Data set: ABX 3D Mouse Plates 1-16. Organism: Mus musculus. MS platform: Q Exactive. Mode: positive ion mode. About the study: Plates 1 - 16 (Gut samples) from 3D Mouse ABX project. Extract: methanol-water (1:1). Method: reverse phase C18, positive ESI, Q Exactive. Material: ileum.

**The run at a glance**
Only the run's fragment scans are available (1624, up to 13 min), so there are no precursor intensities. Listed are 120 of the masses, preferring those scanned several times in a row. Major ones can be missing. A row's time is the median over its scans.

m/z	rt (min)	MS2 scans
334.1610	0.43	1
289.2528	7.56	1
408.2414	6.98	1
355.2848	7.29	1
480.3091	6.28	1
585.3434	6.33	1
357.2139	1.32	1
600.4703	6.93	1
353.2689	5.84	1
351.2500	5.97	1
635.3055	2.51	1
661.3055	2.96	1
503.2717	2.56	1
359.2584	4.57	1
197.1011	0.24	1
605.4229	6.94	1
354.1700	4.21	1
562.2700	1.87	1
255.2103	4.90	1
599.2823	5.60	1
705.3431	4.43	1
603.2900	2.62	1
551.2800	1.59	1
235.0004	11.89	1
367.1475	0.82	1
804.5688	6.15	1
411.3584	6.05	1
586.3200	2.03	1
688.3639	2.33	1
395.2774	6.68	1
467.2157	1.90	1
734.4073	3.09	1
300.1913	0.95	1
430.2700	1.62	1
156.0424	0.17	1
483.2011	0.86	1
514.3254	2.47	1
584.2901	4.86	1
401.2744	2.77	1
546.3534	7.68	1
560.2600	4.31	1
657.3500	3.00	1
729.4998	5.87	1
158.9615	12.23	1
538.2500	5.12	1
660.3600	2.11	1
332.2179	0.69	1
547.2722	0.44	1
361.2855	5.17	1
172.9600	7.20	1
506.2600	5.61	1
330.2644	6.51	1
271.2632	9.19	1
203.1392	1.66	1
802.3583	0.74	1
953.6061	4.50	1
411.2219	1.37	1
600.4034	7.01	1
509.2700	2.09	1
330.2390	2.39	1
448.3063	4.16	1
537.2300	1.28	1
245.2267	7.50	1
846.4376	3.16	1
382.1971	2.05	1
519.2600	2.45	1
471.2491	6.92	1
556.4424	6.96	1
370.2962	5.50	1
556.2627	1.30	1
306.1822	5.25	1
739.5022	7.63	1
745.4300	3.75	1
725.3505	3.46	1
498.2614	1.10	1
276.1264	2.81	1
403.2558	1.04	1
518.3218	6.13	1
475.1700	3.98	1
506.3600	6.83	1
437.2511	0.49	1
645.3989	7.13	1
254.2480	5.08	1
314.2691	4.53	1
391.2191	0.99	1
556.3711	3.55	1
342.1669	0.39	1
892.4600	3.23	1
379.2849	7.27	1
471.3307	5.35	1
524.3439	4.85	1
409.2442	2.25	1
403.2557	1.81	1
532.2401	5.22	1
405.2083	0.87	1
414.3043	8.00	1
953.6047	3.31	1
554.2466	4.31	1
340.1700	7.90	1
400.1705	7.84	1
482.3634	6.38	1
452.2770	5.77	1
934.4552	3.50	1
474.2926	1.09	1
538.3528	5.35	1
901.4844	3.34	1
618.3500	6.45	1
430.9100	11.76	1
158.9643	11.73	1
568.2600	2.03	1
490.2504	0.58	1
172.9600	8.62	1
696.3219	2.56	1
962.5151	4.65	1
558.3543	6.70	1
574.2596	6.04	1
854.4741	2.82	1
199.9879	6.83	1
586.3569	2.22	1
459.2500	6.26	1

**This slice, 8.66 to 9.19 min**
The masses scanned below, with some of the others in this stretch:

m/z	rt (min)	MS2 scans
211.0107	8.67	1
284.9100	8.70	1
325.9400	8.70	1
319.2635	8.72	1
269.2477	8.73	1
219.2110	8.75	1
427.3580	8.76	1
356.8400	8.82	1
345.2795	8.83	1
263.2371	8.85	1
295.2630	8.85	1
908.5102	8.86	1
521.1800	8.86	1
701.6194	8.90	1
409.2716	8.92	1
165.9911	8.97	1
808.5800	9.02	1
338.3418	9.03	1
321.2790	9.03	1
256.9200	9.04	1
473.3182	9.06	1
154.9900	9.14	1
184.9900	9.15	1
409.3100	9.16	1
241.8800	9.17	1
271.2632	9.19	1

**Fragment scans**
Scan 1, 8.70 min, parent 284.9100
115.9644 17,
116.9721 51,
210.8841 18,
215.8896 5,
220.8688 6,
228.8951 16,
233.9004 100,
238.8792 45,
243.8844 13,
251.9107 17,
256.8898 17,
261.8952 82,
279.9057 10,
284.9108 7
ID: Reads as inorganic or metal-containing ion.

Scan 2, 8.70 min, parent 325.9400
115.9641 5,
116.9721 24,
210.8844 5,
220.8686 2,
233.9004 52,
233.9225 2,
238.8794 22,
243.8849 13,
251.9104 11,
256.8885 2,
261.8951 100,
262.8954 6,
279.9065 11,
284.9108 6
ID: Reads as inorganic or metal-containing ion.

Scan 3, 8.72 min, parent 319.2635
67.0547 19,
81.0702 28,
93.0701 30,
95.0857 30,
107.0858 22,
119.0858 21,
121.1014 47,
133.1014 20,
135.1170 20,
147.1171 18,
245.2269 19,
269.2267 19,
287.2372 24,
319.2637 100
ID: Tentatively the lipid FA 20:3;O methyl ester (C21H36O3, [M+H-H2O]+).
Peak formulas, by exact mass: m/z 67.0547 C5H7+ | m/z 81.0702 C6H9+ | m/z 93.0701 C7H9+ | m/z 95.0857 C7H11+ | m/z 107.0858 C8H11+ | m/z 119.0858 C9H11+ | m/z 121.1014 C9H13+ | m/z 133.1014 C10H13+ | m/z 135.1170 C10H15+ | m/z 147.1171 C11H15+ | m/z 245.2269 C18H29+ loss of C3H6O2 | m/z 269.2267 C20H29+ | m/z 287.2372 C20H31O+ loss of CH4O | m/z 319.2637 C21H35O2+ (precursor)

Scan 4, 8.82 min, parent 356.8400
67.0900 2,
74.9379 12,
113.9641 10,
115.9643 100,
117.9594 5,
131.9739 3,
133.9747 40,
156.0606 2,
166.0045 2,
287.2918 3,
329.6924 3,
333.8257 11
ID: Reads as inorganic or metal-containing ion.

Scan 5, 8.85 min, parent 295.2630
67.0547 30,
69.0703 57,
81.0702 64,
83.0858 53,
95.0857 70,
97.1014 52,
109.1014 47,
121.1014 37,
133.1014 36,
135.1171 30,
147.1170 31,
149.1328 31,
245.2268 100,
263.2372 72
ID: Tentatively the lipid FA 18:1;O methyl ester (C19H36O3, [M+H-H2O]+).
Peak formulas, by exact mass: m/z 67.0547 C5H7+ | m/z 69.0703 C5H9+ | m/z 81.0702 C6H9+ | m/z 83.0858 C6H11+ | m/z 95.0857 C7H11+ | m/z 97.1014 C7H13+ | m/z 109.1014 C8H13+ | m/z 121.1014 C9H13+ | m/z 133.1014 C10H13+ | m/z 135.1171 C10H15+ | m/z 147.1170 C11H15+ | m/z 149.1328 C11H17+ | m/z 245.2268 C18H29+ | m/z 263.2372 C18H31O+ loss of CH4O

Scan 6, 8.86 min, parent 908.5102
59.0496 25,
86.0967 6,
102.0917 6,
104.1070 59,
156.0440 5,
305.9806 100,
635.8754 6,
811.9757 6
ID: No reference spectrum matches. Formula: undetermined. Small ions: 104.1070 C5H14NO+, 102.0917 C5H12NO+, 86.0967 C5H12N+, 59.0496 C3H7O+.

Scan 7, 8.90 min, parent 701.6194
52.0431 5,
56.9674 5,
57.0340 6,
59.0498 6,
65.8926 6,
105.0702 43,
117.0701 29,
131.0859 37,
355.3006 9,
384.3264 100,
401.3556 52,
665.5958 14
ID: Tentatively CCCCCCC(O)CCCCCCCCCCC(=O)NCc1cccc(CNC(=O)CCCCCCCCCCC(O)CCCCCC)c1 or a related isomer (C44H80N2O4, [M+H]+). Class: Fatty Acyls.
Peak formulas, by exact mass: m/z 57.0340 C3H5O+ | m/z 59.0498 C3H7O+ | m/z 105.0702 C8H9+ | m/z 117.0701 C9H9+ | m/z 131.0859 C10H11+ | m/z 355.3006 C25H39O+ | m/z 384.3264 C26H42NO+

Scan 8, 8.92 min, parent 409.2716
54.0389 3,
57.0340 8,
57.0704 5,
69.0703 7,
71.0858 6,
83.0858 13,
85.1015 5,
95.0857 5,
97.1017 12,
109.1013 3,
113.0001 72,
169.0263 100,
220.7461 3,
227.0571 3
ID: Ion C20H42O6P+, likely [M+H]+ of C20H41O6P; structure open.
Peak formulas, by exact mass: m/z 57.0340 C3H5O+ | m/z 57.0704 C4H9+ | m/z 69.0703 C5H9+ | m/z 71.0858 C5H11+ | m/z 83.0858 C6H11+ | m/z 85.1015 C6H13+ | m/z 95.0857 C7H11+ | m/z 97.1017 C7H13+ | m/z 113.0001 CH6O4P+ | m/z 169.0263 C4H10O5P+
Possible structures for C20H41O6P [M+H]+ (probability): CCCCCCCCCCCCCCCC1OCC(COP(=O)(O)OC)O1 (in silico) (19%) | something else (81%)

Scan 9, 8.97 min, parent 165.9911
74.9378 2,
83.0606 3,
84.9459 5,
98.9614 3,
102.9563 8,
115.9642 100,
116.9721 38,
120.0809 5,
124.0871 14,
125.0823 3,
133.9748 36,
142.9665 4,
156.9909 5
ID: Reads as inorganic or metal-containing ion.

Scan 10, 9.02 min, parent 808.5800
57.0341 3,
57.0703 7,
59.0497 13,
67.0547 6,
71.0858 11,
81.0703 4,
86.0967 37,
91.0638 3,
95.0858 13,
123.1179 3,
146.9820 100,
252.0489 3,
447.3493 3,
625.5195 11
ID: Ion C44H84NNaO8P+, likely [M+Na]+ of C44H84NO8P; structure open. Class: Glycerophospholipids.
Peak formulas, by exact mass: m/z 57.0703 C4H9+ | m/z 59.0497 C3H7O+ | m/z 67.0547 C5H7+ | m/z 71.0858 C5H11+ | m/z 81.0703 C6H9+ | m/z 86.0967 C5H12N+ | m/z 95.0858 C7H11+ | m/z 146.9820 C2H5NaO4P+

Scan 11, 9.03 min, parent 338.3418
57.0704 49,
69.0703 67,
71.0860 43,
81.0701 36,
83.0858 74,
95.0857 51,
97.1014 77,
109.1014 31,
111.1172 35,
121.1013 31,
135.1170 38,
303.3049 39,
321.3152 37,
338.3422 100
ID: Ion C22H44NO+, likely [M+H]+ of C22H43NO; structure open. Class: Fatty Acyls.
Peak formulas, by exact mass: m/z 57.0704 C4H9+ | m/z 69.0703 C5H9+ | m/z 71.0860 C5H11+ | m/z 81.0701 C6H9+ | m/z 83.0858 C6H11+ | m/z 95.0857 C7H11+ | m/z 97.1014 C7H13+ | m/z 109.1014 C8H13+ | m/z 111.1172 C8H15+ | m/z 121.1013 C9H13+ | m/z 135.1170 C10H15+ | m/z 303.3049 C22H39+ loss of H2O + NH3 | m/z 321.3152 C22H41O+ loss of NH3 | m/z 338.3422 C22H44NO+ (precursor)

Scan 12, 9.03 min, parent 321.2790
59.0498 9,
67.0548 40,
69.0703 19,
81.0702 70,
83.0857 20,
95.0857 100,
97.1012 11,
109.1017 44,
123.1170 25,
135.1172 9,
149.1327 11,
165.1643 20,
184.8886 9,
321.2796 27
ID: Tentatively the lipid FA 20:2;O methyl ester (C21H38O3, [M+H-H2O]+).
Peak formulas, by exact mass: m/z 59.0498 C3H7O+ | m/z 67.0548 C5H7+ | m/z 69.0703 C5H9+ | m/z 81.0702 C6H9+ | m/z 83.0857 C6H11+ | m/z 95.0857 C7H11+ | m/z 97.1012 C7H13+ | m/z 109.1017 C8H13+ | m/z 123.1170 C9H15+ | m/z 135.1172 C10H15+ | m/z 149.1327 C11H17+ | m/z 165.1643 C12H21+ | m/z 321.2796 C21H37O2+ (precursor)

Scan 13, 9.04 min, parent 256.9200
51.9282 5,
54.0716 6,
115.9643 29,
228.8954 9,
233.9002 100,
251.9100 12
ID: Reads as inorganic or metal-containing ion.

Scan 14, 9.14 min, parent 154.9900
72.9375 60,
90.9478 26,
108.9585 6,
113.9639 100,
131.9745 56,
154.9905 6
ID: Reads as inorganic or metal-containing ion.

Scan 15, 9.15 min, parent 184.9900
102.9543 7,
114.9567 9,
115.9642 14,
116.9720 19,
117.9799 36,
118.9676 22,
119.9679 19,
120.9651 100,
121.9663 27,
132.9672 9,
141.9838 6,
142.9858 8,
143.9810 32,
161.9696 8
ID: Reads as inorganic or metal-containing ion.

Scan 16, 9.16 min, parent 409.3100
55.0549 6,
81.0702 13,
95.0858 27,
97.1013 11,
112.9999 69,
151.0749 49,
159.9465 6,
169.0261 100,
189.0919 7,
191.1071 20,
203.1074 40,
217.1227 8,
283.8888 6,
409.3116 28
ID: Best ion formula, uncertain: C28H41O2+.

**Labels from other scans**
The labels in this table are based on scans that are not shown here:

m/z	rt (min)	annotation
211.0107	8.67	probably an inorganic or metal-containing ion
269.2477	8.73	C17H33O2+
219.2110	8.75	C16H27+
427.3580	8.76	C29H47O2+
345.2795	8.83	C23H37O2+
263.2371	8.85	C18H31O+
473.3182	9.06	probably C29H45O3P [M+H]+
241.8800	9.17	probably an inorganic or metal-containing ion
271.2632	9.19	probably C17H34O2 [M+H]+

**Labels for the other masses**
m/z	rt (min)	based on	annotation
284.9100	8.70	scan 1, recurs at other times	probably an inorganic or metal-containing ion (perhaps background, or a peak's tail)
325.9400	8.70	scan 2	probably an inorganic or metal-containing ion
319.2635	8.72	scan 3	tentatively FA 20:3;O methyl ester, C21H36O3 [M+H-H2O]+
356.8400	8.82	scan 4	probably an inorganic or metal-containing ion
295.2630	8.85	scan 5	tentatively FA 18:1;O methyl ester, C19H36O3 [M+H-H2O]+
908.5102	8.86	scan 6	no label
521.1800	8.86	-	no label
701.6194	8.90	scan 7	tentatively CCCCCCC(O)CCCCCCCCCCC(=O)NCc1cccc(CNC(=O)CCCCCCCCCCC(O)CCCCCC)c1 or an isomer, C44H80N2O4 [M+H]+, usually a lab contaminant
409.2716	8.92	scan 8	probably C20H41O6P [M+H]+
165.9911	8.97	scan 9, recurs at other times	probably an inorganic or metal-containing ion (perhaps background, or a peak's tail)
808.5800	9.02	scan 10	probably C44H84NO8P [M+Na]+
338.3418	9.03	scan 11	probably C22H43NO [M+H]+
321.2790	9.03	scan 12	tentatively FA 20:2;O methyl ester, C21H38O3 [M+H-H2O]+
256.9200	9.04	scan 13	probably an inorganic or metal-containing ion
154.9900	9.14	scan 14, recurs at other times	probably an inorganic or metal-containing ion (perhaps background, or a peak's tail)
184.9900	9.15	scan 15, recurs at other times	probably an inorganic or metal-containing ion (perhaps background, or a peak's tail)
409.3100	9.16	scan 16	tentatively C28H41O2+